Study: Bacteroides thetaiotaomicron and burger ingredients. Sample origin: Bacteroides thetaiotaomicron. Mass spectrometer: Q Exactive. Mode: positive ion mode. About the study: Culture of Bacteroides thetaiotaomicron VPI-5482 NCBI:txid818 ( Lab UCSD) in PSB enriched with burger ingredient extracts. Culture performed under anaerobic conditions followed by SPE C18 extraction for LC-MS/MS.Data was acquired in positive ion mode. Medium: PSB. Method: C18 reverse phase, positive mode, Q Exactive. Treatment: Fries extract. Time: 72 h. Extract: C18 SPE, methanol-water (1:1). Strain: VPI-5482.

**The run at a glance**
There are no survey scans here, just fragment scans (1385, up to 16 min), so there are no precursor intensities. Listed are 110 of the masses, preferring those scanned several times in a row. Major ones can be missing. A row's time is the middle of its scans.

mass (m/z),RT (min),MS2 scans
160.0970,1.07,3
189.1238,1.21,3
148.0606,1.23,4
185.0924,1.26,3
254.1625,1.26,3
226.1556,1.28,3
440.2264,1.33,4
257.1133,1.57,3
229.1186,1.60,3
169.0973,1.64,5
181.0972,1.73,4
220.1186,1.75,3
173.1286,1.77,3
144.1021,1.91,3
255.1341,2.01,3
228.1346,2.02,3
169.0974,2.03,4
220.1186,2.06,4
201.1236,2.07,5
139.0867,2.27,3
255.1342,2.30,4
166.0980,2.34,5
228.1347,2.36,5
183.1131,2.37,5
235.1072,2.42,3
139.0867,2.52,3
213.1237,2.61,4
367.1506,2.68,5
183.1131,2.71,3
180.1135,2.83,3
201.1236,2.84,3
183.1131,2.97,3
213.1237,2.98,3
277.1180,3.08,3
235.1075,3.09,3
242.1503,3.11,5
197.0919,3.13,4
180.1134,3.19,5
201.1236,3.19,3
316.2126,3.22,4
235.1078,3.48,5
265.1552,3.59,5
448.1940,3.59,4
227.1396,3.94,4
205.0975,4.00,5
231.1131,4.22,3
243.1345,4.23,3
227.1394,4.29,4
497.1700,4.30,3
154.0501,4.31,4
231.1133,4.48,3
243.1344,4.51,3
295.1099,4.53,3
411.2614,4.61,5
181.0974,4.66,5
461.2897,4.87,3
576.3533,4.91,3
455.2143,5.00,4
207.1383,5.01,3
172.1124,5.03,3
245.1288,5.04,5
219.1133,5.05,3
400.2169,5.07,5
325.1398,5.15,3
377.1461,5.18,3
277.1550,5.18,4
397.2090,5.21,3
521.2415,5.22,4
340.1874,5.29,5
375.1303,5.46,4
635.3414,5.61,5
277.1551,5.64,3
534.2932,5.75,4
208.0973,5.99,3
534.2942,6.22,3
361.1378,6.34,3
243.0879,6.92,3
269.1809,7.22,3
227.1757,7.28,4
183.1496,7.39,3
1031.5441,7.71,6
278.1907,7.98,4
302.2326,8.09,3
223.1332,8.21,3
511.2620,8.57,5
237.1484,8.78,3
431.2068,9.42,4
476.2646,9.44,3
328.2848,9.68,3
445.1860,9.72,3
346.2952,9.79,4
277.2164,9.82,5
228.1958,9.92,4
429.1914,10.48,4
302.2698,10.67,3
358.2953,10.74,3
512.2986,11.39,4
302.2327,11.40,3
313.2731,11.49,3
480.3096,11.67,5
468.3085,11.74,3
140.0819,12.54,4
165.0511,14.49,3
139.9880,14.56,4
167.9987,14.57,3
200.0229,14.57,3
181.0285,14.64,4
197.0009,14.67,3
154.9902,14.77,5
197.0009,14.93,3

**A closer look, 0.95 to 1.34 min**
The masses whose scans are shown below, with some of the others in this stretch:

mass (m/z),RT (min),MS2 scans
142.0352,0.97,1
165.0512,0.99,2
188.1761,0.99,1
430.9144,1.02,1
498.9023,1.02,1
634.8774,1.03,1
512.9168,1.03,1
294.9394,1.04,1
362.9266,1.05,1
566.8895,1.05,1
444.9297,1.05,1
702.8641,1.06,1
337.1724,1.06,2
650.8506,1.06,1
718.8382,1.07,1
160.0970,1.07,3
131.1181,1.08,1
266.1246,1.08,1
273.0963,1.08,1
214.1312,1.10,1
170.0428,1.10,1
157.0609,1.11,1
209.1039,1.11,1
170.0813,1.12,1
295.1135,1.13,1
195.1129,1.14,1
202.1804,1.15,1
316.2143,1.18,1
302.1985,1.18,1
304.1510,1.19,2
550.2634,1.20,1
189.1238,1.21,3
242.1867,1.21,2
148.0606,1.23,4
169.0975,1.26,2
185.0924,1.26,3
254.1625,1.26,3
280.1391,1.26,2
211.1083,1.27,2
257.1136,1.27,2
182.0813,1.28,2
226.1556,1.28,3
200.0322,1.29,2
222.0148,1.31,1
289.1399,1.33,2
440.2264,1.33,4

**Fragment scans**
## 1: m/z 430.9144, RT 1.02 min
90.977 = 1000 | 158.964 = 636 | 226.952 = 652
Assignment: Likely salt cluster ion. Confidence 0.84.

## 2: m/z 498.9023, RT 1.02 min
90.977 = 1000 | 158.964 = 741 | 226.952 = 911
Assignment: Likely salt cluster ion. Confidence 0.96.

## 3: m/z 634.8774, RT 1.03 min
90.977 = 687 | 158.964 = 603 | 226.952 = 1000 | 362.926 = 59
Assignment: Likely salt cluster ion. Confidence 0.80.

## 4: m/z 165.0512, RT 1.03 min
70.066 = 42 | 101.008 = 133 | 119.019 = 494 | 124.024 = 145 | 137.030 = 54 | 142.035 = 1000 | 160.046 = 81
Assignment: Likely magnesium adduct ion: MgC6H9N2O2+. Confidence 0.94.

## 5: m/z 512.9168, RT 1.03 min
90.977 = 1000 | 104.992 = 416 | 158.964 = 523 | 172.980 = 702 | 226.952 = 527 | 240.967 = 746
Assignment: Likely inorganic or metal-containing ion. Confidence 0.80.

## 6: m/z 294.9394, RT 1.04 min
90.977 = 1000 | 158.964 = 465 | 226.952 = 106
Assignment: Likely salt cluster ion. Confidence 0.80.

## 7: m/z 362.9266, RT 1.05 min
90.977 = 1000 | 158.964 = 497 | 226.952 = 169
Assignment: Likely salt cluster ion. Confidence 0.80.

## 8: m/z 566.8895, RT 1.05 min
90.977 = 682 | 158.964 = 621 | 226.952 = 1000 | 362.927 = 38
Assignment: Likely salt cluster ion. Confidence 0.80.

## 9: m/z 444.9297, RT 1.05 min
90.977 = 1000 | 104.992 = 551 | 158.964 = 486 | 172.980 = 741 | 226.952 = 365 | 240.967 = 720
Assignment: Likely inorganic or metal-containing ion. Confidence 0.80.

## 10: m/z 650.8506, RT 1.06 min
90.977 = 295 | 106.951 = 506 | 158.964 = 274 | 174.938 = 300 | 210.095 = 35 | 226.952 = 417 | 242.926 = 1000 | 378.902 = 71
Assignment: Likely inorganic or metal-containing ion. Confidence 0.80.

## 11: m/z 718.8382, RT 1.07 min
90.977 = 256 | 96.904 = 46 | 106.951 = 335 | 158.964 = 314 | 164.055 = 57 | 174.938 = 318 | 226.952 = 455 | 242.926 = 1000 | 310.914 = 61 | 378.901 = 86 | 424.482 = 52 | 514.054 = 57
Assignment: Likely salt cluster ion: C10H10O20Na10K+. Confidence 0.83.

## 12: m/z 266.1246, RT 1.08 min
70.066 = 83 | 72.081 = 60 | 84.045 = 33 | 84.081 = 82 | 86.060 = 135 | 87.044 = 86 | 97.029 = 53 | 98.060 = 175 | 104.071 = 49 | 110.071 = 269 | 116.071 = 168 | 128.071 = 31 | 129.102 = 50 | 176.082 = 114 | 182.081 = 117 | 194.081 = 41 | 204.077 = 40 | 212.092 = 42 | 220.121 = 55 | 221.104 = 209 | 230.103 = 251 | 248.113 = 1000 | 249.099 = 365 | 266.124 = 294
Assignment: C10H20NO7+; most likely C10H19NO7 as [M+H]+. No structure assigned. Confidence 0.77.
Chance of each structure for C10H19NO7 [M+H]+: 1-[(3-carboxypropyl)amino]-1-deoxy-fructofuranose, O=C(O)CCCNCC1(O)OC(CO)C(O)C1O (0.10); O=CC(NCCCC(=O)O)C(O)C(O)C(O)CO (in silico) (0.03); not listed (0.87)
Peaks: 266.124 C10H20NO7+ (precursor); 248.113 C10H18NO6+ (loss of H2O); 230.103 C10H16NO5+ (loss of 2 H2O); 212.092 C10H14NO4+ (loss of 3 H2O); 194.081 C10H12NO3+; 182.081 C9H12NO3+; 116.071 C5H10NO2+ (loss of C5H10O5); 104.071 C4H10NO2+ (loss of C6H10O5); 98.060 C5H8NO+ (loss of C5H12O6); 97.029 C5H5O2+; 87.044 C4H7O2+ (loss of C6H13NO5); 86.060 C4H8NO+ (loss of C6H12O6); 84.081 C5H10N+ (loss of C5H10O7); 72.081 C4H10N+ (loss of C6H10O7); 70.066 C4H8N+ (loss of C6H12O7)

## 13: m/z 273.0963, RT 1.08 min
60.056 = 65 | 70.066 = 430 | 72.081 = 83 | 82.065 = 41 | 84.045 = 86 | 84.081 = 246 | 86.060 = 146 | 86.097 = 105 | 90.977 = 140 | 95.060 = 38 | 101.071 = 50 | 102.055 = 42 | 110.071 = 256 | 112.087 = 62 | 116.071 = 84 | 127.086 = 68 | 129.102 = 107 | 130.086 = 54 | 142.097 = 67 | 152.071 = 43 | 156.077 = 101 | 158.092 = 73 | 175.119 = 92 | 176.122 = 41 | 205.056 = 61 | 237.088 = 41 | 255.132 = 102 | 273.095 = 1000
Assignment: C11H14N4NaO3+; most likely C11H14N4O3 as [M+Na]+. No structure assigned. This ion alone may not settle the call. Confidence 0.78.
Peaks: 273.095 C11H14N4NaO3+ (precursor); 158.092 C6H12N3O2+ (loss of C5H2NNaO); 156.077 C6H10N3O2+ (loss of C5H4NNaO); 152.071 C8H10NO2+ (loss of C3H4N3NaO); 142.097 C6H12N3O+ (loss of C5H2NNaO2); 130.086 C6H12NO2+ (loss of C5H2N3NaO); 127.086 C6H11N2O+ (loss of C5H3N2NaO2); 116.071 C5H10NO2+ (loss of C6H4N3NaO); 112.087 C5H10N3+ (loss of C6H4NNaO3); 110.071 C5H8N3+ (loss of C6H6NNaO3); 102.055 C4H8NO2+ (loss of C7H6N3NaO); 101.071 C4H9N2O+ (loss of C7H5N2NaO2); 95.060 C5H7N2+ (loss of C6H7N2NaO3); 86.097 C5H12N+ (loss of C6H2N3NaO3); 86.060 C4H8NO+ (loss of C7H6N3NaO2); 84.081 C5H10N+ (loss of C6H4N3NaO3); 84.045 C4H6NO+ (loss of C7H8N3NaO2); 82.065 C5H8N+ (loss of C6H6N3NaO3); 72.081 C4H10N+; 70.066 C4H8N+

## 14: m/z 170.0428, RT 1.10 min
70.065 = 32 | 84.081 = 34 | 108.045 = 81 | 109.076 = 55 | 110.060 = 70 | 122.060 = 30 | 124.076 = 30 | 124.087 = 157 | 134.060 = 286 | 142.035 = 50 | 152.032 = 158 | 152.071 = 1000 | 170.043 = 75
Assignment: Composition C5H9NNaO4+; not identified further.

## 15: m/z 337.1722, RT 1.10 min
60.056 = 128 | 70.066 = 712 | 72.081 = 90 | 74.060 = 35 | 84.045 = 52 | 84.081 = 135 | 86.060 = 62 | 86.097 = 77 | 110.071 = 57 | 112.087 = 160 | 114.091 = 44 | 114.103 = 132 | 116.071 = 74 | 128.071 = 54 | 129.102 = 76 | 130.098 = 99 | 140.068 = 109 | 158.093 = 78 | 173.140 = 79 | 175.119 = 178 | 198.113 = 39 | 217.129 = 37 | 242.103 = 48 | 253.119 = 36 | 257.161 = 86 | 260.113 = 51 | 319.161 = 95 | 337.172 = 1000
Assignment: C12H25N4O7+; most likely C12H24N4O7 as [M+H]+. No structure assigned. A better scan would help confirm this. Confidence 0.92.
Chance of each structure for C12H24N4O7 [M+H]+: N2-Fructopyranosylarginine, N=C(N)NCCCC(NCC1(O)OCC(O)C(O)C1O)C(=O)O (0.20); NC(N)=NCCCC(NCC(=O)C(O)C(O)C(O)CO)C(=O)O (0.08); NC(N)=NCCCC(NC1C(O)OC(CO)C(O)C1O)C(=O)O (0.04); not listed (0.68)
Peaks: 337.172 C12H25N4O7+ (precursor); 319.161 C12H23N4O6+ (loss of H2O); 260.113 C11H18NO6+ (loss of CH7N3O); 257.161 C11H21N4O3+ (loss of CH4O4); 242.103 C11H16NO5+; 217.129 C8H17N4O3+ (loss of C4H8O4); 198.113 C10H16NO3+ (loss of C2H9N3O4); 175.119 C6H15N4O2+ (loss of C6H10O5); 173.140 C7H17N4O+ (loss of C5H8O6); 158.093 C6H12N3O2+ (loss of C6H13NO5); 130.098 C5H12N3O+; 129.102 C6H13N2O+; 128.071 C6H10NO2+; 116.071 C5H10NO2+; 114.103 C5H12N3+; 112.087 C5H10N3+; 110.071 C5H8N3+; 86.097 C5H12N+; 86.060 C4H8NO+; 84.081 C5H10N+; 84.045 C4H6NO+; 74.060 C3H8NO+; 72.081 C4H10N+; 70.066 C4H8N+

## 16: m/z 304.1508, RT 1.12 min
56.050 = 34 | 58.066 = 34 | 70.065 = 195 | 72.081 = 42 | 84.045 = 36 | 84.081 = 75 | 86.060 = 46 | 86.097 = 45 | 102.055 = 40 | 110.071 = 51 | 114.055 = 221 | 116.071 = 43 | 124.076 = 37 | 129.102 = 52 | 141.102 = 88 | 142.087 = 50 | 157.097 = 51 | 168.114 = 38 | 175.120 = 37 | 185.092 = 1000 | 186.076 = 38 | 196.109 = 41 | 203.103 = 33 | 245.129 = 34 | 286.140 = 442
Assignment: [M+H]+ of C12H21N3O6, probably Nicotianamine, NC(CCNC(CCN1CCC1C(=O)O)C(=O)O)C(=O)O. Confidence 0.74.
Chance of each structure for C12H21N3O6 [M+H]+: Nicotianamine, NC(CCNC(CCN1CCC1C(=O)O)C(=O)O)C(=O)O (0.74); not listed (0.26)
Peaks: 286.140 C12H20N3O5+ (loss of H2O); 196.109 C9H14N3O2+ (loss of C3H8O4); 185.092 C8H13N2O3+ (loss of C4H9NO3); 157.097 C7H13N2O2+ (loss of C5H9NO4); 142.087 C7H12NO2+ (loss of C5H10N2O4); 141.102 C7H13N2O+ (loss of C5H9NO5); 129.102 C6H13N2O+ (loss of C6H9NO5); 116.071 C5H10NO2+ (*CN1CCC1C(=O)O); 114.055 C5H8NO2+ (*CN1CCC1C(=O)O); 110.071 C5H8N3+ (loss of C7H14O6); 86.097 C5H12N+; 86.060 C4H8NO+; 84.081 C5H10N+; 72.081 C4H10N+; 70.065 C4H8N+

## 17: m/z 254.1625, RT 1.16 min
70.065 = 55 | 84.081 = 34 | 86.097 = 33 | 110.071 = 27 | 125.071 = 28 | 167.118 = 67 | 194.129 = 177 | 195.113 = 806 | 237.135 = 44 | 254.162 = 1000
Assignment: [M+H]+ of C11H19N5O2; a weak lead is Verpacamide A, NC(N)=NCCCC1NC(=O)C2CCCN2C1=O or something close to it. Confidence 0.59.
Peaks: 254.162 C11H20N5O2+ (precursor); 237.135 C11H17N4O2+ (loss of NH3); 195.113 C10H15N2O2+ (loss of CH5N3); 194.129 C10H16N3O+ (loss of CH4N2O); 167.118 C9H15N2O+ (loss of C2H5N3O); 86.097 C5H12N+ (loss of C6H8N4O2); 84.081 C5H10N+ (loss of C6H10N4O2); 70.065 C4H8N+ (loss of C7H12N4O2)

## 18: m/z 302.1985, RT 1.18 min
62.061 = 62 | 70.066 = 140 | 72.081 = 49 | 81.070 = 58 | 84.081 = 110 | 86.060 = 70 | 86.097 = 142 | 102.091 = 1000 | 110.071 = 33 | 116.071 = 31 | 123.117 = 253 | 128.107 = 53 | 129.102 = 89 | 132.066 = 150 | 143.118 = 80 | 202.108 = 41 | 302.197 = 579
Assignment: Small ions: 143.118 C7H15N2O+, 129.102 C6H13N2O+, 128.107 C7H14NO+, 123.117 C9H15+, 102.091 C5H12NO+, 86.097 C5H12N+, 86.060 C4H8NO+, 84.081 C5H10N+, 81.070 C6H9+, 70.066 C4H8N+, 62.061 C2H8NO+.

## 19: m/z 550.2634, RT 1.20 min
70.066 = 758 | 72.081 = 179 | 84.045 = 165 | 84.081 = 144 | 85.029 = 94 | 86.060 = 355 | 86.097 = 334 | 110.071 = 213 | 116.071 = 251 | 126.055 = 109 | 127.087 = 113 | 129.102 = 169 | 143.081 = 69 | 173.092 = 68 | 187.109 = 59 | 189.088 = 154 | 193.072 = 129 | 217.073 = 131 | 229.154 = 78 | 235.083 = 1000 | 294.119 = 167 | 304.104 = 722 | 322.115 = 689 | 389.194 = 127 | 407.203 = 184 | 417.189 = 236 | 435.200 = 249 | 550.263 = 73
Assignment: C24H36N7O8+; most likely C24H35N7O8 as [M+H]+. No structure assigned. Confidence 0.83.
Peaks: 550.263 C24H36N7O8+ (precursor); 417.189 C19H25N6O5+ (loss of C5H11NO3); 407.203 C18H27N6O5+ (loss of C6H9NO3); 389.194 C18H25N6O4+ (loss of C6H11NO4); 322.115 C13H16N5O5+; 235.083 C10H11N4O3+; 229.154 C11H21N2O3+; 217.073 C10H9N4O2+; 193.072 C8H9N4O2+; 189.088 C8H9N6+; 187.109 C8H15N2O3+; 173.092 C7H13N2O3+; 143.081 C6H11N2O2+; 129.102 C6H13N2O+; 127.087 C6H11N2O+; 126.055 C6H8NO2+; 116.071 C5H10NO2+; 110.071 C5H8N3+; 86.097 C5H12N+; 86.060 C4H8NO+; 85.029 C4H5O2+; 84.081 C5H10N+; 84.045 C4H6NO+; 72.081 C4H10N+; 70.066 C4H8N+

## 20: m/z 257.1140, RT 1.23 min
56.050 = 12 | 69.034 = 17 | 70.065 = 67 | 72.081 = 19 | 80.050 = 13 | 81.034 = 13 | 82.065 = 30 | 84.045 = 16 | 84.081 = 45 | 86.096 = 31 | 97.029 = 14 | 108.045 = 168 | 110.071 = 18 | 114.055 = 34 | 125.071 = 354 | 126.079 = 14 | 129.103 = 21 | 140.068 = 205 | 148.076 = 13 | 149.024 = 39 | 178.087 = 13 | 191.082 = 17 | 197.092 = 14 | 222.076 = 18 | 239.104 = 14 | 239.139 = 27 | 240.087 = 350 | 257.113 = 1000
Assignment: [M+H]+ of C11H16N2O5; best candidate, uncertain: 1-(beta-Ribofuranosyl)-1,4-dihydronicotinamide, NC(=O)C1=CN(C2OC(CO)C(O)C2O)C=CC1. Confidence 0.54.
Chance of each structure for C11H16N2O5 [M+H]+: 1-(beta-Ribofuranosyl)-1,4-dihydronicotinamide, NC(=O)C1=CN(C2OC(CO)C(O)C2O)C=CC1 (0.54); NC(=O)C1=CN(C2(O)COC(CO)C2O)C=CC1 (0.03); not listed (0.43)
Peaks: 257.113 C11H17N2O5+ (precursor); 240.087 C11H14NO5+ (loss of NH3); 239.104 C11H15N2O4+ (loss of H2O); 222.076 C11H12NO4+ (loss of H2O + NH3); 191.082 C10H11N2O2+; 149.024 C8H5O3+; 129.103 C6H13N2O+ (loss of C5H4O4); 125.071 C6H9N2O+ (loss of C5H8O4); 114.055 C5H8NO2+ (loss of C6H9NO3); 108.045 C6H6NO+ (loss of C5H11NO4); 97.029 C5H5O2+ (loss of C6H12N2O3); 86.096 C5H12N+ (loss of C6H5NO5); 84.081 C5H10N+ (loss of C6H7NO5); 84.045 C4H6NO+ (loss of C7H11NO4); 82.065 C5H8N+ (loss of C6H9NO5); 72.081 C4H10N+ (loss of C7H7NO5); 70.065 C4H8N+ (loss of C7H9NO5); 69.034 C4H5O+ (loss of C7H12N2O4)

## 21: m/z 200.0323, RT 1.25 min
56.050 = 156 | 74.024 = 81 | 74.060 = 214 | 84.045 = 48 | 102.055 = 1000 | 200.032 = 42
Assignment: [M+H]+ of C4H10NO6P, probably o-phosphohomoserine, NC(CCOP(=O)(O)O)C(=O)O. Confidence 0.75.
Chance of each structure for C4H10NO6P [M+H]+: o-phosphohomoserine, NC(CCOP(=O)(O)O)C(=O)O (0.75); phosphono (2S)-2-amino-4-hydroxybutanoate, NC(CCO)C(=O)OP(=O)(O)O (0.04); not listed (0.21)
Peaks: 200.032 C4H11NO6P+ (precursor); 102.055 C4H8NO2+ (*CCC(N)C(=O)O); 84.045 C4H6NO+; 74.060 C3H8NO+ (loss of CH3O5P); 74.024 C2H4NO2+ (loss of C2H7O4P); 56.050 C3H6N+ (loss of CH5O6P)

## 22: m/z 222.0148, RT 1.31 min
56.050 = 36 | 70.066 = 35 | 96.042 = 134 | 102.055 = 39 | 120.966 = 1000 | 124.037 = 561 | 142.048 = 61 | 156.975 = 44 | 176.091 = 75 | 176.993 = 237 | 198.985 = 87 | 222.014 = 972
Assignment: Elutes with scan 21, and the two masses fit one molecule, C4H10NO6P, as [M+H]+ there and [M+Na]+ here. So this ion is probably C4H10NNaO6P+.

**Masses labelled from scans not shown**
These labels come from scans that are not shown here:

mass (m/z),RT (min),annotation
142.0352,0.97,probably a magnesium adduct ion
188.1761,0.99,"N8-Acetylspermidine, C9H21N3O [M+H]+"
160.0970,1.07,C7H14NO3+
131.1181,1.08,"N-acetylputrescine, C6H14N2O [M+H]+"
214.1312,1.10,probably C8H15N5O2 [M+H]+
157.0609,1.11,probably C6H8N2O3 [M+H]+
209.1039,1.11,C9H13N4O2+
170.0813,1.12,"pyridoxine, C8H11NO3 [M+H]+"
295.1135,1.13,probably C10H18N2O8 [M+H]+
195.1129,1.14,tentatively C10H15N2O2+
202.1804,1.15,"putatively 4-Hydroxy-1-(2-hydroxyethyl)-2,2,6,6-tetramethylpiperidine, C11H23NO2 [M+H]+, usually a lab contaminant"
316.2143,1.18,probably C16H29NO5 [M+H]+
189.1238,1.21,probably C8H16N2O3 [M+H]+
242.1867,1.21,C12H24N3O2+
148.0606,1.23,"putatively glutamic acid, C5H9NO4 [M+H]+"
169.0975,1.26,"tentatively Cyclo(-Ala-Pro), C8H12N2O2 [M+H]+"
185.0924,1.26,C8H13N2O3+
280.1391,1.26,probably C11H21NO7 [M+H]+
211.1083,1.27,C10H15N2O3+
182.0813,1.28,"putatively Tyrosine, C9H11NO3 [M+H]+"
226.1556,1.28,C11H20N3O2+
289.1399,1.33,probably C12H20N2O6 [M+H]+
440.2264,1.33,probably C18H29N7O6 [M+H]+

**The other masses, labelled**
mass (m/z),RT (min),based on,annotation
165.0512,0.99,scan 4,probably a magnesium adduct ion
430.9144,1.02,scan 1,probably a salt cluster ion
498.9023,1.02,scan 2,probably a salt cluster ion
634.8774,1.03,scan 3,probably a salt cluster ion
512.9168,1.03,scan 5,probably an inorganic or metal-containing ion
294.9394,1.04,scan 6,probably a salt cluster ion
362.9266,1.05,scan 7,probably a salt cluster ion
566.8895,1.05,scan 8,probably a salt cluster ion
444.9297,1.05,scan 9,probably an inorganic or metal-containing ion
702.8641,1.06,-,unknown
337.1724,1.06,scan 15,probably C12H24N4O7 [M+H]+
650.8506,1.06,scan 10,probably an inorganic or metal-containing ion
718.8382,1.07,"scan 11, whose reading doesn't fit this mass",unknown
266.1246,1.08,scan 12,probably C10H19NO7 [M+H]+
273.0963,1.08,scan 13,probably C11H14N4O3 [M+Na]+
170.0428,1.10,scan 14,probably C5H9NNaO4+
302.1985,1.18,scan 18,unknown
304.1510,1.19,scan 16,"likely Nicotianamine, C12H21N3O6 [M+H]+"
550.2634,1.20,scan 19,probably C24H35N7O8 [M+H]+
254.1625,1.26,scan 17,"tentatively Verpacamide A or an isomer, C11H19N5O2 [M+H]+"
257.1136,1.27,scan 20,"tentatively 1-(beta-Ribofuranosyl)-1,4-dihydronicotinamide, C11H16N2O5 [M+H]+"
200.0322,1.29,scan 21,"likely o-phosphohomoserine, C4H10NO6P [M+H]+"
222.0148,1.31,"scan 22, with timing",probably [M+Na]+ of the molecule that gives 200.0322 (likely o-phosphohomoserine)

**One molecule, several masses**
- At 1.29 min, 2 masses probably come from one molecule, likely o-phosphohomoserine (C4H10NO6P): 200.0322 [M+H]+ and 222.0148 [M+Na]+.